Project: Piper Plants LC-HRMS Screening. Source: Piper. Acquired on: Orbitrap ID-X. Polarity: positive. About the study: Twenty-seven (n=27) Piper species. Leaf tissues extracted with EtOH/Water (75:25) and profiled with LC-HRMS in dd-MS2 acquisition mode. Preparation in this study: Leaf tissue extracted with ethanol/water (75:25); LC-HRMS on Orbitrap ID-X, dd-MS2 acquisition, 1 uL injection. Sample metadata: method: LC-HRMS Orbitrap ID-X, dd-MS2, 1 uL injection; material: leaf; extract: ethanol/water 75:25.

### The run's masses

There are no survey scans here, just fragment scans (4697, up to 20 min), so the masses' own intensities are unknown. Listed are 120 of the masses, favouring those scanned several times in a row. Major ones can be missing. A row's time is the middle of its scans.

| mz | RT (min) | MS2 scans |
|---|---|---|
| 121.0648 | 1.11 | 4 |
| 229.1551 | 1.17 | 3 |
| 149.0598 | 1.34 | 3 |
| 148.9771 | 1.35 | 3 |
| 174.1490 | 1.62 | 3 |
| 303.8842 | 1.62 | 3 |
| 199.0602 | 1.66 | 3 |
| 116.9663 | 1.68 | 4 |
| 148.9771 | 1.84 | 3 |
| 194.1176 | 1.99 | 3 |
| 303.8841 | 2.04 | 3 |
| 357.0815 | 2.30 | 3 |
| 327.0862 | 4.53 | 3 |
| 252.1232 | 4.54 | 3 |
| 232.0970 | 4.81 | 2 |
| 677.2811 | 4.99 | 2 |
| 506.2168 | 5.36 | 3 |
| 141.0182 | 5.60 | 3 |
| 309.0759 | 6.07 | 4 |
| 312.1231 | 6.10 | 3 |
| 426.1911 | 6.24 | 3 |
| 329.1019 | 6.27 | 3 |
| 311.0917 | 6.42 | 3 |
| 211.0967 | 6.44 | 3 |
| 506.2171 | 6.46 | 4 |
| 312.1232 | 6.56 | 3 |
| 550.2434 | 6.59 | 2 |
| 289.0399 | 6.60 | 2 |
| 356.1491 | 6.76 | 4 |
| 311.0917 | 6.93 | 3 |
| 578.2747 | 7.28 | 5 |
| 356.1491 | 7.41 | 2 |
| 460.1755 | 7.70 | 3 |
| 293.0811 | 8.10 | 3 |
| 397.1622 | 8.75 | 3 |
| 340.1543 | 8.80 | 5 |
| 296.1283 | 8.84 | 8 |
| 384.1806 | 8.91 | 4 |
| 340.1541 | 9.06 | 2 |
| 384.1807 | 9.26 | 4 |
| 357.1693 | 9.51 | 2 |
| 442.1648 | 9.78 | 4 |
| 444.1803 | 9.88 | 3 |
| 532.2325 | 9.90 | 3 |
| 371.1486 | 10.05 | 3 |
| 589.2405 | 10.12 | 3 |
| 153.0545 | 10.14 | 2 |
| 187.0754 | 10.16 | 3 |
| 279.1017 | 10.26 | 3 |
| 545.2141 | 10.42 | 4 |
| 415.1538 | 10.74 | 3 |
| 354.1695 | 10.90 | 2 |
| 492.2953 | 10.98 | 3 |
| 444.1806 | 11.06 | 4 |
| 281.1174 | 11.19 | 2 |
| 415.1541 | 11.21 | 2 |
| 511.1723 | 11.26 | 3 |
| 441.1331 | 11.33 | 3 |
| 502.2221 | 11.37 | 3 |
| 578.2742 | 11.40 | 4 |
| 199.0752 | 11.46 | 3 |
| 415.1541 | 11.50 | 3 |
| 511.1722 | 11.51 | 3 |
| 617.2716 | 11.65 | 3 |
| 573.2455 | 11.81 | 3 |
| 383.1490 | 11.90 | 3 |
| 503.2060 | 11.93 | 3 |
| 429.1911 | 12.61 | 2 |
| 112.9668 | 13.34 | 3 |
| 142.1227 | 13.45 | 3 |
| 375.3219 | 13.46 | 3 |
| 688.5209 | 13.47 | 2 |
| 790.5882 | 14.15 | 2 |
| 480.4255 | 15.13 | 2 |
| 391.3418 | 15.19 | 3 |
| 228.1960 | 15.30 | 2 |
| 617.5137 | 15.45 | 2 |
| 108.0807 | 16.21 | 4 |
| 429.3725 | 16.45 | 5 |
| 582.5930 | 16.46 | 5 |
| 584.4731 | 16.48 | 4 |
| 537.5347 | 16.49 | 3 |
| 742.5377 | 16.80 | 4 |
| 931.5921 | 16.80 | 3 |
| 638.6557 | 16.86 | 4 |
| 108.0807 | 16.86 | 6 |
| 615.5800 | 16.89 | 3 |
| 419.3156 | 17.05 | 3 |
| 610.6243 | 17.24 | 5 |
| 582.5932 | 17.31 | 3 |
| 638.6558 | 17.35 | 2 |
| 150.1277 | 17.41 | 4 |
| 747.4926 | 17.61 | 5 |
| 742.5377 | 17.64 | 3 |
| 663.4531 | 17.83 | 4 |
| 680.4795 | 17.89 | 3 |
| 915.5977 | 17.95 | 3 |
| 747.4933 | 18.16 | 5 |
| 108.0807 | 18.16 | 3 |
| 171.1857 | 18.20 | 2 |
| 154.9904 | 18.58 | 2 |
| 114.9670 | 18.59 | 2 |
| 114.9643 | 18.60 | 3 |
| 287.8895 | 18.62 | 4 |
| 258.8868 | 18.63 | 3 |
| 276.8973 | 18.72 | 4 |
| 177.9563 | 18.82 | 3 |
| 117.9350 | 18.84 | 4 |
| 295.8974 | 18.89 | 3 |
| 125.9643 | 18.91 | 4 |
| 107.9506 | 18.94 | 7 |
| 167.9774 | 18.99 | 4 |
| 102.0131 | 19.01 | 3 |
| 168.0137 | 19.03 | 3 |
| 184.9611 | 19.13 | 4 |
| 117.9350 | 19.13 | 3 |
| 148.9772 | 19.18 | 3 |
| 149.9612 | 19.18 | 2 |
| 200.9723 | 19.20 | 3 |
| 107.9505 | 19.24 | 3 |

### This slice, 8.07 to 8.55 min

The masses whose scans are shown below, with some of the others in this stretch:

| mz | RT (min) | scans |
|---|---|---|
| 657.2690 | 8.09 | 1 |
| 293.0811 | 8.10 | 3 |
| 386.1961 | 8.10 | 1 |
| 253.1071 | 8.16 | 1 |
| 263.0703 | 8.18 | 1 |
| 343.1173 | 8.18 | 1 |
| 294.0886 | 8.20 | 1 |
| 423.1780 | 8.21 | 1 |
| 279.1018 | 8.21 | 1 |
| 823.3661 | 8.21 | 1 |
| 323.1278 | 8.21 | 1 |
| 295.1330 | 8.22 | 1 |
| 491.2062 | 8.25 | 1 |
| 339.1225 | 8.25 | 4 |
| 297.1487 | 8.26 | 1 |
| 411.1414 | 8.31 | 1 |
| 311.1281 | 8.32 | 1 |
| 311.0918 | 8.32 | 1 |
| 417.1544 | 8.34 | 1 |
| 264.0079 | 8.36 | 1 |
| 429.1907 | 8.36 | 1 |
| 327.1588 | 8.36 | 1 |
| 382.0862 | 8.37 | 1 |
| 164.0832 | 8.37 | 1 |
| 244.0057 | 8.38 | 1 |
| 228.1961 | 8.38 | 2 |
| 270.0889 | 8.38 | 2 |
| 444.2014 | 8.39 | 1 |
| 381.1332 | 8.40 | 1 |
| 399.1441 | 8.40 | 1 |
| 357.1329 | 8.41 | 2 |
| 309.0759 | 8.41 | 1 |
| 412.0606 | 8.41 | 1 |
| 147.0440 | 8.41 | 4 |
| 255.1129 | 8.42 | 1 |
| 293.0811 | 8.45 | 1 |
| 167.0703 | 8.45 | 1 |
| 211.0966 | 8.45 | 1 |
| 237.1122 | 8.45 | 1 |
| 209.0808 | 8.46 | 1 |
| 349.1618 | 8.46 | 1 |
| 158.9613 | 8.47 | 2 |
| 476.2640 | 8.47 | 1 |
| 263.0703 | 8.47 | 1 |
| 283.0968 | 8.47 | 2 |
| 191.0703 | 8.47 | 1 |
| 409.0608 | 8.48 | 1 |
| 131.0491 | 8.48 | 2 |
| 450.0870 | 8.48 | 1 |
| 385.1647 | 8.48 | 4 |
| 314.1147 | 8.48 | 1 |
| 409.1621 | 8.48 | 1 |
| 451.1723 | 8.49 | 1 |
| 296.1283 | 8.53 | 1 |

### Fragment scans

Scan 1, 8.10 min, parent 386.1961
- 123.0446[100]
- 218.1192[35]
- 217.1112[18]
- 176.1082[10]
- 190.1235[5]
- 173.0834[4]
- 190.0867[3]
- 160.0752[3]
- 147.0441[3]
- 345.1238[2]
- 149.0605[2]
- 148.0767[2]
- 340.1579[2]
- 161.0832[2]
Best ion formula, uncertain: C22H28NO5+. Another ion of the same compound would help confirm this.
Fragment ions:
123.0446 = C7H7O2+

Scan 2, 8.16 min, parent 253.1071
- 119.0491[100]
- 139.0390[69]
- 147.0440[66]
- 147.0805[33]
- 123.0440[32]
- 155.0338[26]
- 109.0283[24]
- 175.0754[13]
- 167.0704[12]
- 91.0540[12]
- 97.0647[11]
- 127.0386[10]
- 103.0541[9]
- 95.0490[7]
The ion is C13H17O5+.
Fragment ions:
91.0540 = C7H7+ loss of C6H10O5
95.0490 = C6H7O+ loss of C7H10O4
97.0647 = C6H9O+ loss of C7H8O4
103.0541 = C8H7+ loss of C5H10O5
109.0283 = C6H5O2+ loss of C7H12O3
119.0491 = C8H7O+ loss of C5H10O4
123.0440 = C7H7O2+ loss of C6H10O3
127.0386 = C6H7O3+ loss of C7H10O2
139.0390 = C7H7O3+ loss of C6H10O2
147.0440 = C9H7O2+ loss of C4H10O3
147.0805 = C10H11O+ loss of C3H6O4
155.0338 = C7H7O4+ loss of C6H10O
167.0704 = C9H11O3+ loss of C4H6O2
175.0754 = C11H11O2+ loss of C2H6O3

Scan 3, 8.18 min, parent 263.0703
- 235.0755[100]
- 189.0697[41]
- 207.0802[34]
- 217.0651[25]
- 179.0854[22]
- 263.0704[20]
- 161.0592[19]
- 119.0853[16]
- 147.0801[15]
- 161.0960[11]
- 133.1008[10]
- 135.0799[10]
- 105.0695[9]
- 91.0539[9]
The ion is C17H11O3+.
Fragment ions:
179.0854 = C14H11+ loss of C3O3
189.0697 = C15H9+ loss of C2H2O3
207.0802 = C15H11O+ loss of C2O2
217.0651 = C16H9O+ loss of CH2O2
235.0755 = C16H11O2+ loss of CO
263.0704 = C17H11O3+ precursor

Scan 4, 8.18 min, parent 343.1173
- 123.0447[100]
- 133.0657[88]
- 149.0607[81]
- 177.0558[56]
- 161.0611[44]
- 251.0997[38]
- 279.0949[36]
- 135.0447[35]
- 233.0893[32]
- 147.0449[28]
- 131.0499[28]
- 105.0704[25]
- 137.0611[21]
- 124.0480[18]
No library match. No confident formula.

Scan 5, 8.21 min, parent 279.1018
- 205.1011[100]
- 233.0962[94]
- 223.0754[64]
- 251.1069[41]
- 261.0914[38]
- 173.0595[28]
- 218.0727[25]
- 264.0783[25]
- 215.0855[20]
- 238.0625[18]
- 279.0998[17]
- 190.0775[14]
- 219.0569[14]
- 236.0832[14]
C18H15O3+; most likely C18H14O3 as [M+H]+. No structure assigned.
Fragment ions:
173.0595 = C11H9O2+ loss of C7H6O
190.0775 = C15H10+•
205.1011 = C16H13+ loss of C2H2O3
215.0855 = C17H11+ loss of CH2O2 + H2O
218.0727 = C16H10O+•
223.0754 = C15H11O2+ loss of C3H4O
233.0962 = C17H13O+ loss of CH2O2
236.0832 = C16H12O2+•
238.0625 = C15H10O3+•
251.1069 = C17H15O2+ loss of CO
261.0914 = C18H13O2+ loss of H2O
264.0783 = C17H12O3+•
279.0998 = C18H15O3+ precursor
Possible structures for C18H14O3 [M+H]+ (probability):
Dihydrotanshinone i, Cc1cccc2c3c(ccc12)C1=C(C(=O)C3=O)C(C)CO1, p=0.11
not listed, p=0.89

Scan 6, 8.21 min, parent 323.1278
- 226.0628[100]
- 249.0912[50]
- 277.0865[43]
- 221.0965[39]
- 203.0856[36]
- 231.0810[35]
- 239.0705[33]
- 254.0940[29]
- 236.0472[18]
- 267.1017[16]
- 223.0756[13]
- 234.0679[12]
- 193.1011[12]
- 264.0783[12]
The ion is C20H19O4+.
Fragment ions:
193.1011 = C15H13+ loss of C5H6O4
203.0856 = C16H11+ loss of C4H8O4
221.0965 = C16H13O+ loss of C4H6O3
223.0756 = C15H11O2+ loss of C5H8O2
226.0628 = C14H10O3+•
234.0679 = C16H10O2+•
236.0472 = C15H8O3+•
239.0705 = C15H11O3+ loss of C5H8O
249.0912 = C17H13O2+ loss of C3H6O2
254.0940 = C16H14O3+•
264.0783 = C17H12O3+•
267.1017 = C17H15O3+ loss of C3H4O

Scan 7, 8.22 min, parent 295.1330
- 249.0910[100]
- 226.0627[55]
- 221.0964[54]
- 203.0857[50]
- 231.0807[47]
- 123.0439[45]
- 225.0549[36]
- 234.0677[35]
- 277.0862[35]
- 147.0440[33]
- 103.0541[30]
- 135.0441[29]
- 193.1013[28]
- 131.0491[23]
Best ion formula, uncertain: C19H19O3+.
Fragment ions:
103.0541 = C8H7+ loss of C11H12O3
123.0439 = C7H7O2+ loss of C12H12O
131.0491 = C9H7O+ loss of C10H12O2
135.0441 = C8H7O2+ loss of C11H12O
147.0440 = C9H7O2+ loss of C10H12O
193.1013 = C15H13+ loss of C4H6O3
203.0857 = C16H11+ loss of C3H8O3
221.0964 = C16H13O+ loss of C3H6O2
225.0549 = C14H9O3+ loss of C5H10
226.0627 = C14H10O3+•
231.0807 = C17H11O+
234.0677 = C16H10O2+•
249.0910 = C17H13O2+ loss of C2H6O

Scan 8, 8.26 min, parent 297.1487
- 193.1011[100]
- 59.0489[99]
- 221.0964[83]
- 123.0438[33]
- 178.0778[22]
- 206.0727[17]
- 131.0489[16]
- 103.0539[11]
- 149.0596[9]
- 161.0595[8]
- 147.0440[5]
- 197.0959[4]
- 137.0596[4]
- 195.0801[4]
The ion is C19H21O3+.
Fragment ions:
59.0489 = C3H7O+
103.0539 = C8H7+ loss of C11H14O3
123.0438 = C7H7O2+ loss of C12H14O
131.0489 = C9H7O+ loss of C10H14O2
137.0596 = C8H9O2+ loss of C11H12O
147.0440 = C9H7O2+ loss of C10H14O
149.0596 = C9H9O2+ loss of C10H12O
161.0595 = C10H9O2+ loss of C9H12O
178.0778 = C14H10+•
193.1011 = C15H13+ loss of C4H8O3
197.0959 = C14H13O+ loss of C5H8O2
206.0727 = C15H10O+•
221.0964 = C16H13O+ loss of C3H8O2

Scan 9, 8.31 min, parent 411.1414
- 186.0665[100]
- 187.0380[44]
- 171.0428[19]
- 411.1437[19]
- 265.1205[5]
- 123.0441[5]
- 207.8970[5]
Best ion formula, uncertain: C21H24NaO7+.
Fragment ions:
123.0441 = C7H7O2+
171.0428 = C11H7O2+
186.0665 = C12H10O2+•
187.0380 = C11H7O3+
411.1437 = C21H24NaO7+ precursor

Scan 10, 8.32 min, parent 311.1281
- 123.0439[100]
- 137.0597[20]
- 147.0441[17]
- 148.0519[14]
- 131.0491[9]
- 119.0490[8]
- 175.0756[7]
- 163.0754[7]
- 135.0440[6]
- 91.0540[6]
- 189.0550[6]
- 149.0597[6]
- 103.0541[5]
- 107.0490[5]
C19H19O4+; most likely C19H18O4 as [M+H]+. No structure assigned.
Fragment ions:
91.0540 = C7H7+
103.0541 = C8H7+
107.0490 = C7H7O+
119.0490 = C8H7O+ loss of C11H12O3
123.0439 = C7H7O2+ loss of C12H12O2
131.0491 = C9H7O+ loss of C10H12O3
135.0440 = C8H7O2+ loss of C11H12O2
137.0597 = C8H9O2+ loss of C11H10O2
147.0441 = C9H7O2+ loss of C10H12O2
148.0519 = C9H8O2+•
149.0597 = C9H9O2+ loss of C10H10O2
163.0754 = C10H11O2+ loss of C9H8O2
175.0756 = C11H11O2+ loss of C8H8O2
189.0550 = C11H9O3+ loss of C8H10O

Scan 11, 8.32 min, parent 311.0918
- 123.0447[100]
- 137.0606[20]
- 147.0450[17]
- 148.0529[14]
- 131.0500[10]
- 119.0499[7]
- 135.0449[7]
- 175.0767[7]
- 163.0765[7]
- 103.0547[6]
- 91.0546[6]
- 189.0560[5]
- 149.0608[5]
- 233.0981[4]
The ion is C18H15O5+. A better scan would help confirm this.
Fragment ions:
91.0546 = C7H7+
103.0547 = C8H7+
123.0447 = C7H7O2+ loss of C11H8O3

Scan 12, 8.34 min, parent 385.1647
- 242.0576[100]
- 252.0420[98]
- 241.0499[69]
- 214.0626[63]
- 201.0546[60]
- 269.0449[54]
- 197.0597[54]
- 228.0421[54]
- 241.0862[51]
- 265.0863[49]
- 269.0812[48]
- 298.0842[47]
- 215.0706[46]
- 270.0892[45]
C22H25O6+; most likely C22H24O6 as [M+H]+. No structure assigned.
Fragment ions:
197.0597 = C13H9O2+ loss of C9H16O4
201.0546 = C12H9O3+ loss of C10H16O3
214.0626 = C13H10O3+•
215.0706 = C13H11O3+ loss of C9H14O3
228.0421 = C13H8O4+•
241.0499 = C14H9O4+ loss of C8H16O2
241.0862 = C15H13O3+ loss of C7H12O3
242.0576 = C14H10O4+•
252.0420 = C15H8O4+•
265.0863 = C17H13O3+ loss of C5H12O3
269.0449 = C15H9O5+ loss of C7H16O
269.0812 = C16H13O4+ loss of C6H12O2

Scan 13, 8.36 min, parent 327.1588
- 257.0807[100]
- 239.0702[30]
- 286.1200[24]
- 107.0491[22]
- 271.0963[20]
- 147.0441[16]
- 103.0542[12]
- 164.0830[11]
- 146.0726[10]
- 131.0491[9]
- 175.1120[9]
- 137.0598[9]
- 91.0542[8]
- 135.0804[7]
The ion is C20H23O4+.
Fragment ions:
91.0542 = C7H7+
103.0542 = C8H7+
107.0491 = C7H7O+
131.0491 = C9H7O+ loss of C11H16O3
135.0804 = C9H11O+ loss of C11H12O3
137.0598 = C8H9O2+ loss of C12H14O2
146.0726 = C10H10O+•
147.0441 = C9H7O2+ loss of C11H16O2
164.0830 = C10H12O2+•
175.1120 = C12H15O+ loss of C8H8O3
239.0702 = C15H11O3+ loss of C5H12O
257.0807 = C15H13O4+ loss of C5H10
271.0963 = C16H15O4+ loss of C4H8
286.1200 = C17H18O4+•

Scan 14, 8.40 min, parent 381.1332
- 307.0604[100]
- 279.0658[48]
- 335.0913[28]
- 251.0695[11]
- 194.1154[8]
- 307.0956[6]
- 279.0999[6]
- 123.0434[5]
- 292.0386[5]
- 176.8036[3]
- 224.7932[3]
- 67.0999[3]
The ion is C22H21O6+.
Fragment ions:
123.0434 = C7H7O2+
251.0695 = C16H11O3+ loss of C6H10O3
307.0604 = C18H11O5+ loss of C4H10O
307.0956 = C19H15O4+ loss of C3H6O2
335.0913 = C20H15O5+ loss of C2H6O

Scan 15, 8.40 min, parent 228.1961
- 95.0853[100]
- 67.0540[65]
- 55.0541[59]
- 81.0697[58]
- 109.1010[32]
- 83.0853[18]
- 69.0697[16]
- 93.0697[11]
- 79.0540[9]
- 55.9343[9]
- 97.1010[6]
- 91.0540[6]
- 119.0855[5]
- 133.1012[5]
The ion is C13H26NO2+.
Fragment ions:
55.0541 = C4H7+ loss of C9H19NO2
67.0540 = C5H7+ loss of C8H19NO2
69.0697 = C5H9+ loss of C8H17NO2
79.0540 = C6H7+
81.0697 = C6H9+ loss of C7H17NO2
83.0853 = C6H11+ loss of C7H15NO2
91.0540 = C7H7+
93.0697 = C7H9+
95.0853 = C7H11+ loss of C6H15NO2
97.1010 = C7H13+ loss of C6H13NO2
109.1010 = C8H13+ loss of C5H13NO2
119.0855 = C9H11+
133.1012 = C10H13+

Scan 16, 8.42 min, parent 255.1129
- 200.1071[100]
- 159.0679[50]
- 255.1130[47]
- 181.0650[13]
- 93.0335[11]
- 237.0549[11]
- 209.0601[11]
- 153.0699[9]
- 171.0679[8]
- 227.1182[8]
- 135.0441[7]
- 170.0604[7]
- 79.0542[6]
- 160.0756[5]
Best ion formula, uncertain: C15H15N2O2+.
Fragment ions:
79.0542 = C6H7+ loss of C9H8N2O2
93.0335 = C6H5O+ loss of C9H10N2O
135.0441 = C8H7O2+ loss of C7H8N2
153.0699 = C12H9+ loss of C3H6N2O2
159.0679 = C10H9NO+•
160.0756 = C10H10NO+ loss of C5H5NO
170.0604 = C11H8NO+ loss of C4H7NO
181.0650 = C13H9O+ loss of C2H6N2O
200.1071 = C13H14NO+ loss of C2HNO
209.0601 = C14H9O2+ loss of CH6N2
227.1182 = C14H15N2O+ loss of CO
255.1130 = C15H15N2O2+ precursor

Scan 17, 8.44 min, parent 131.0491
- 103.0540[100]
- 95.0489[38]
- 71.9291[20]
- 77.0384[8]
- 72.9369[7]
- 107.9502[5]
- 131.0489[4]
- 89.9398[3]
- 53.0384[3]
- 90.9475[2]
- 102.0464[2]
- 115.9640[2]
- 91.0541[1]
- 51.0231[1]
The ion is C9H7O+.
Fragment ions:
77.0384 = C6H5+ loss of C3H2O
103.0540 = C8H7+ loss of CO
131.0489 = C9H7O+ precursor

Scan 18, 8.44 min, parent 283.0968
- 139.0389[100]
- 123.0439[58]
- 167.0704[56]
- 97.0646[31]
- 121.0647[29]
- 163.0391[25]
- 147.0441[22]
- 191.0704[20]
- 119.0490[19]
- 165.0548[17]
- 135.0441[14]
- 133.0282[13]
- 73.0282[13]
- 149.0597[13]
Best ion formula, uncertain: C17H15O4+.
Fragment ions:
73.0282 = C3H5O2+
97.0646 = C6H9O+ loss of C11H6O3
119.0490 = C8H7O+ loss of C9H8O3
121.0647 = C8H9O+ loss of C9H6O3
123.0439 = C7H7O2+ loss of C10H8O2
133.0282 = C8H5O2+ loss of C9H10O2
135.0441 = C8H7O2+ loss of C9H8O2
139.0389 = C7H7O3+ loss of C10H8O
147.0441 = C9H7O2+ loss of C8H8O2
149.0597 = C9H9O2+ loss of C8H6O2
163.0391 = C9H7O3+ loss of C8H8O
165.0548 = C9H9O3+ loss of C8H6O
167.0704 = C9H11O3+ loss of C8H4O
191.0704 = C11H11O3+ loss of C6H4O

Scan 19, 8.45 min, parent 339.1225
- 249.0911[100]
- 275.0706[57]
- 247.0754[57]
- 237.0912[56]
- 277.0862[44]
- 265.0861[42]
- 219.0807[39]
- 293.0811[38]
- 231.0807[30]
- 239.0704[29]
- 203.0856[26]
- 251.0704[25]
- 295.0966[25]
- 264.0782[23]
The ion is C20H19O5+.
Fragment ions:
203.0856 = C16H11+ loss of C4H8O5
219.0807 = C16H11O+ loss of C4H8O4
231.0807 = C17H11O+ loss of C3H8O4
237.0912 = C16H13O2+ loss of C4H6O3
239.0704 = C15H11O3+ loss of C5H8O2
247.0754 = C17H11O2+ loss of C3H8O3
249.0911 = C17H13O2+ loss of C3H6O3
251.0704 = C16H11O3+ loss of C4H8O2
264.0782 = C17H12O3+•
265.0861 = C17H13O3+ loss of C3H6O2
275.0706 = C18H11O3+
277.0862 = C18H13O3+ loss of C2H6O2
293.0811 = C18H13O4+ loss of C2H6O
295.0966 = C18H15O4+ loss of C2H4O

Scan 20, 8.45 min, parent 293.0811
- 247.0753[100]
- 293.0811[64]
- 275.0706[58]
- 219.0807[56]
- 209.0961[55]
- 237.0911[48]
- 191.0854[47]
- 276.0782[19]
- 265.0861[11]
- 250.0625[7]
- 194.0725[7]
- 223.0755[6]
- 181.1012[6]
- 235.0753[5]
The ion is C18H13O4+.
Fragment ions:
191.0854 = C15H11+ loss of C3H2O4
209.0961 = C15H13O+ loss of C3O3
219.0807 = C16H11O+ loss of C2H2O3
223.0755 = C15H11O2+ loss of C3H2O2
235.0753 = C16H11O2+ loss of C2H2O2
237.0911 = C16H13O2+ loss of C2O2
247.0753 = C17H11O2+ loss of CH2O2
265.0861 = C17H13O3+ loss of CO
275.0706 = C18H11O3+ loss of H2O
276.0782 = C18H12O3+•
293.0811 = C18H13O4+ precursor

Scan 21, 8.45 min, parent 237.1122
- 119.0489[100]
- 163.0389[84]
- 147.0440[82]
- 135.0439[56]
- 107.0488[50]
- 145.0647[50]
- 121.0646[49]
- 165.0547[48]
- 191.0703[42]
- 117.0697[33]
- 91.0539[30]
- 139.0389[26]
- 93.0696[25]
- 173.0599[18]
The ion is C13H17O4+.
Fragment ions:
91.0539 = C7H7+ loss of C6H10O4
93.0696 = C7H9+ loss of C6H8O4
107.0488 = C7H7O+ loss of C6H10O3
117.0697 = C9H9+ loss of C4H8O4
119.0489 = C8H7O+ loss of C5H10O3
121.0646 = C8H9O+ loss of C5H8O3
135.0439 = C8H7O2+ loss of C5H10O2
139.0389 = C7H7O3+ loss of C6H10O
145.0647 = C10H9O+ loss of C3H8O3
147.0440 = C9H7O2+ loss of C4H10O2
163.0389 = C9H7O3+ loss of C4H10O
165.0547 = C9H9O3+ loss of C4H8O
173.0599 = C11H9O2+
191.0703 = C11H11O3+ loss of C2H6O

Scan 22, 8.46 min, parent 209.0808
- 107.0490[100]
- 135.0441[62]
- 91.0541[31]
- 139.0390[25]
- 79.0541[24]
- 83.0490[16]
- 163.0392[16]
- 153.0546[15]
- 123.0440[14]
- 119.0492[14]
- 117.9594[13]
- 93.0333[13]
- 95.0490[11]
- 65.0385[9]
The ion is C11H13O4+.
Fragment ions:
65.0385 = C5H5+ loss of C6H8O4
79.0541 = C6H7+ loss of C5H6O4
83.0490 = C5H7O+ loss of C6H6O3
91.0541 = C7H7+ loss of C4H6O4
93.0333 = C6H5O+ loss of C5H8O3
95.0490 = C6H7O+ loss of C5H6O3
107.0490 = C7H7O+ loss of C4H6O3
119.0492 = C8H7O+ loss of C3H6O3
123.0440 = C7H7O2+ loss of C4H6O2
135.0441 = C8H7O2+ loss of C3H6O2
139.0390 = C7H7O3+ loss of C4H6O
153.0546 = C8H9O3+ loss of C3H4O
163.0392 = C9H7O3+ loss of C2H6O

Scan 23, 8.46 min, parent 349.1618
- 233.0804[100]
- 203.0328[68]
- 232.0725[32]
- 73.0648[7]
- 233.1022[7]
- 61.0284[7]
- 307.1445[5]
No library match. No confident formula. By mass alone: 73.0648 C4H9O+, 61.0284 C2H5O2+.

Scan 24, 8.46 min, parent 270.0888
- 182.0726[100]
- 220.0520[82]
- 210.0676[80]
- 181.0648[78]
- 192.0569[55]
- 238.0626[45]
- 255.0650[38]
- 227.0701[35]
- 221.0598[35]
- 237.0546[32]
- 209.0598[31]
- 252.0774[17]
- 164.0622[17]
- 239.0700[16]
Best ion formula, uncertain: C14H17KNO2+. Another ion of the same compound would help confirm this.
Fragment ions:
164.0622 = C13H8+•
181.0648 = C13H9O+
182.0726 = C13H10O+•
209.0598 = C12H12KN+•
210.0676 = C12H13KN+ loss of C2H4O2
220.0520 = C13H11KN+
221.0598 = C13H12KN+•
227.0701 = C12H14KNO+•
237.0546 = C13H12KNO+•
238.0626 = C13H13KNO+ loss of CH4O
239.0700 = C13H14KNO+•
252.0774 = C14H15KNO+ loss of H2O
255.0650 = C13H14KNO2+•

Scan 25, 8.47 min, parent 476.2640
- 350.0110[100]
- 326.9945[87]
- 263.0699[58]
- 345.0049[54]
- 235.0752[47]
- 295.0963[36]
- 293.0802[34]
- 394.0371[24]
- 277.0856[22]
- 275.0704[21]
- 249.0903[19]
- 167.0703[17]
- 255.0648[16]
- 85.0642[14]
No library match. No confident formula. By mass alone: 167.0703 C9H11O3+, 85.0642 C5H9O+.

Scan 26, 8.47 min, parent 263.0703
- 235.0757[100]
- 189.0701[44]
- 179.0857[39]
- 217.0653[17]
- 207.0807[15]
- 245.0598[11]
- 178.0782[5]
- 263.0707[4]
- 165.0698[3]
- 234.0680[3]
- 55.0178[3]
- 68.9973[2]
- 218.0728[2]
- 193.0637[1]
The ion is C17H11O3+.
Fragment ions:
179.0857 = C14H11+ loss of C3O3
189.0701 = C15H9+ loss of C2H2O3
207.0807 = C15H11O+ loss of C2O2
217.0653 = C16H9O+ loss of CH2O2
235.0757 = C16H11O2+ loss of CO
245.0598 = C17H9O2+ loss of H2O
263.0707 = C17H11O3+ precursor

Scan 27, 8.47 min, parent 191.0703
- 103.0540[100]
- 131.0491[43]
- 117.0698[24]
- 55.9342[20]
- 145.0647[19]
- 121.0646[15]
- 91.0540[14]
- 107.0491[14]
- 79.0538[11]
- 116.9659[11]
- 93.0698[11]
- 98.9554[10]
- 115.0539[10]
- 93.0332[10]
The ion is C11H11O3+.
Fragment ions:
79.0538 = C6H7+ loss of C5H4O3
91.0540 = C7H7+ loss of C4H4O3
93.0332 = C6H5O+ loss of C5H6O2
93.0698 = C7H9+ loss of C4H2O3
103.0540 = C8H7+ loss of C3H4O3
107.0491 = C7H7O+ loss of C4H4O2
115.0539 = C9H7+ loss of C2H4O3
117.0698 = C9H9+ loss of C2H2O3
121.0646 = C8H9O+ loss of C3H2O2
131.0491 = C9H7O+ loss of C2H4O2
145.0647 = C10H9O+ loss of CH2O2

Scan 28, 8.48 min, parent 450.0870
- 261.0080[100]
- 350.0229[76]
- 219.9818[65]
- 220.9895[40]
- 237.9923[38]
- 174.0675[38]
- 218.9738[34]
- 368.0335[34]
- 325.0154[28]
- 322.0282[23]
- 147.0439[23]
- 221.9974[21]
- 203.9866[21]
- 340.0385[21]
Likely metal adduct ion.

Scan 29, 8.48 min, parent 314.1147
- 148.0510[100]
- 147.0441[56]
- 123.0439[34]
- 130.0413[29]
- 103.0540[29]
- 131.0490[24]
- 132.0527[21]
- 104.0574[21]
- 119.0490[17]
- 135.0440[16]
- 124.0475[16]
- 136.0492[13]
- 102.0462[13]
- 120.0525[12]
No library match. No confident formula. By mass alone: 123.0439 C7H7O2+, 103.0540 C8H7+.

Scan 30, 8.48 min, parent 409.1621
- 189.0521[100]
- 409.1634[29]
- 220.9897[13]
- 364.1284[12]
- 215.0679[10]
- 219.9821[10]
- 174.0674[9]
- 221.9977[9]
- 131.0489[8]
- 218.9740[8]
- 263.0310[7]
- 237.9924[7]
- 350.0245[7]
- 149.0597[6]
C22H26NaO6+; most likely C22H26O6 as [M+Na]+. No structure assigned.
Fragment ions:
131.0489 = C9H7O+
149.0597 = C9H9O2+
189.0521 = C9H10NaO3+
215.0679 = C11H12NaO3+ loss of C11H14O3
263.0310 = C14H8NaO4+ loss of C8H18O2
364.1284 = C20H21NaO5+•
409.1634 = C22H26NaO6+ precursor

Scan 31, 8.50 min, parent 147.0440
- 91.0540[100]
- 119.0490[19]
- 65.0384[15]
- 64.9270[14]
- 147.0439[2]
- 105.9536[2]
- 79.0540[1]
The ion is C9H7O2+.
Fragment ions:
65.0384 = C5H5+ loss of C4H2O2
91.0540 = C7H7+ loss of C2O2
119.0490 = C8H7O+ loss of CO
147.0439 = C9H7O2+ precursor

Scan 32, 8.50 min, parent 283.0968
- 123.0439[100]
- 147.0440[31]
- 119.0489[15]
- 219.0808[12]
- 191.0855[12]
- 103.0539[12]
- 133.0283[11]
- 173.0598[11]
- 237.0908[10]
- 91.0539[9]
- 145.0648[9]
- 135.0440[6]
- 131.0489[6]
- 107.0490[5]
The ion is C17H15O4+.
Fragment ions:
91.0539 = C7H7+ loss of C10H8O4
103.0539 = C8H7+ loss of C9H8O4
107.0490 = C7H7O+ loss of C10H8O3
119.0489 = C8H7O+ loss of C9H8O3
123.0439 = C7H7O2+ loss of C10H8O2
131.0489 = C9H7O+ loss of C8H8O3
133.0283 = C8H5O2+ loss of C9H10O2
135.0440 = C8H7O2+ loss of C9H8O2
145.0648 = C10H9O+ loss of C7H6O3
147.0440 = C9H7O2+ loss of C8H8O2
173.0598 = C11H9O2+ loss of C6H6O2
191.0855 = C15H11+ loss of C2H4O4
219.0808 = C16H11O+ loss of CH2O2 + H2O
237.0908 = C16H13O2+ loss of CH2O2

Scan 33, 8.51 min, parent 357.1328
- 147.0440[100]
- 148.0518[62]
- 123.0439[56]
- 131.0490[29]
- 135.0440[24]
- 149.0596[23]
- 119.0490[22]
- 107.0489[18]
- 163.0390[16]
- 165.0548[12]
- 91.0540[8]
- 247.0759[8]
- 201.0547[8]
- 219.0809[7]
The ion is C20H21O6+.
Fragment ions:
91.0540 = C7H7+
107.0489 = C7H7O+
119.0490 = C8H7O+
123.0439 = C7H7O2+
131.0490 = C9H7O+
135.0440 = C8H7O2+
147.0440 = C9H7O2+
148.0518 = C9H8O2+•
149.0596 = C9H9O2+
163.0390 = C9H7O3+ loss of C11H14O3
165.0548 = C9H9O3+ loss of C11H12O3
201.0547 = C12H9O3+ loss of C8H12O3
219.0809 = C16H11O+ loss of C4H10O5

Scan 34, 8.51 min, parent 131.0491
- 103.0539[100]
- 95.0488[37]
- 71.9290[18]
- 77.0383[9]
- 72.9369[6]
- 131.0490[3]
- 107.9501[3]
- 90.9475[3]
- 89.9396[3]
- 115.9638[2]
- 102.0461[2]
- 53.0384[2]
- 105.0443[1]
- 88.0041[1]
The ion is C9H7O+.
Fragment ions:
77.0383 = C6H5+ loss of C3H2O
103.0539 = C8H7+ loss of CO
131.0490 = C9H7O+ precursor

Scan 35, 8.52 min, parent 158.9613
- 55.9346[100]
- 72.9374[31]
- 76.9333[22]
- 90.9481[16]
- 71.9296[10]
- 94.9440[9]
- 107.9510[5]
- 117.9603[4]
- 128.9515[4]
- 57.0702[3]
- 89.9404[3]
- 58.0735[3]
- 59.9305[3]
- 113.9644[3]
Likely salt cluster ion.

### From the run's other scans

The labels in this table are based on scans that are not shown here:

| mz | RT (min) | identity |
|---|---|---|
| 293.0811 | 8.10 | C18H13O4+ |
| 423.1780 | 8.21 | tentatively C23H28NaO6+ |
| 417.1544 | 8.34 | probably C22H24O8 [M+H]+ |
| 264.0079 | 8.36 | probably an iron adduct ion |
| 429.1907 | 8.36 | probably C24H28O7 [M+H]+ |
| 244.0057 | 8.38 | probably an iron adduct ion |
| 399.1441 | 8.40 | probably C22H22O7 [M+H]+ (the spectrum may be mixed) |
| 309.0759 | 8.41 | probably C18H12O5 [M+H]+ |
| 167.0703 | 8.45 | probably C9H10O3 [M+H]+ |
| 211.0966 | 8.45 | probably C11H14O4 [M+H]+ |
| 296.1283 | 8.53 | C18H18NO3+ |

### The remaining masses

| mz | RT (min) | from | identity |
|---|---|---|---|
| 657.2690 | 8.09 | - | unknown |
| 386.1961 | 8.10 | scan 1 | tentatively C22H28NO5+ |
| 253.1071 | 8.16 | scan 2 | C13H17O5+ |
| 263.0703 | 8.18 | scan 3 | C17H11O3+ |
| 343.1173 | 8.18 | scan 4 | unknown |
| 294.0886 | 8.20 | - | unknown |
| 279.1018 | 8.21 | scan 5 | probably C18H14O3 [M+H]+ |
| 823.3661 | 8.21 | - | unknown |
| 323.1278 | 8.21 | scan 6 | C20H19O4+ |
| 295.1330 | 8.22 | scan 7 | tentatively C19H19O3+ |
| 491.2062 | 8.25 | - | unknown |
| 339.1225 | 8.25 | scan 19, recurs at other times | C20H19O5+ (perhaps background, or a peak's tail) |
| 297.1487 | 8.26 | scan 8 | C19H21O3+ |
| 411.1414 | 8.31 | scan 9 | tentatively C21H24NaO7+ |
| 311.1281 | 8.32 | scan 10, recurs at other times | probably C19H18O4 [M+H]+ (perhaps background, or a peak's tail) |
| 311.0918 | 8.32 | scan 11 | probably C18H15O5+ |
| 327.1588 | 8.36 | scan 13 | C20H23O4+ |
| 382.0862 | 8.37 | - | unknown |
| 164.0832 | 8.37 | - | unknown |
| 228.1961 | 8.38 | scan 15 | C13H26NO2+ |
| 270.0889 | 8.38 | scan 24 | tentatively C14H17KNO2+ |
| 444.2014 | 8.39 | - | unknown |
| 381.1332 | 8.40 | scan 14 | C22H21O6+ |
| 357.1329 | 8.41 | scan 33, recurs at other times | C20H21O6+ (perhaps background, or a peak's tail) |
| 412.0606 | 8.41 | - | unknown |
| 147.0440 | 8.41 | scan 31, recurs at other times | C9H7O2+ (perhaps background, or a peak's tail) |
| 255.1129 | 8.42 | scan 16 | tentatively C15H15N2O2+ |
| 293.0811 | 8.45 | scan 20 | C18H13O4+ |
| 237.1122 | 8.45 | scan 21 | C13H17O4+ |
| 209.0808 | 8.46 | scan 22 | C11H13O4+ |
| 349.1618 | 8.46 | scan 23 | unknown |
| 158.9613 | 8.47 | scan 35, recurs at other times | probably a salt cluster ion (perhaps background, or a peak's tail) |
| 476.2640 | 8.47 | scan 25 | unknown |
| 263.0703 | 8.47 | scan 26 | C17H11O3+ |
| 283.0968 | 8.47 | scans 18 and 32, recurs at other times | tentatively C17H15O4+ (perhaps background, or a peak's tail) |
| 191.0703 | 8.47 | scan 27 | C11H11O3+ |
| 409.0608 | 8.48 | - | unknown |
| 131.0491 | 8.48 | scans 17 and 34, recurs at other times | C9H7O+ (perhaps background, or a peak's tail) |
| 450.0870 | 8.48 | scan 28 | probably a metal adduct ion |
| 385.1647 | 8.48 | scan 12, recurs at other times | probably C22H24O6 [M+H]+ (perhaps background, or a peak's tail) |
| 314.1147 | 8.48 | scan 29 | unknown |
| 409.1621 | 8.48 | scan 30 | probably C22H26O6 [M+Na]+ |
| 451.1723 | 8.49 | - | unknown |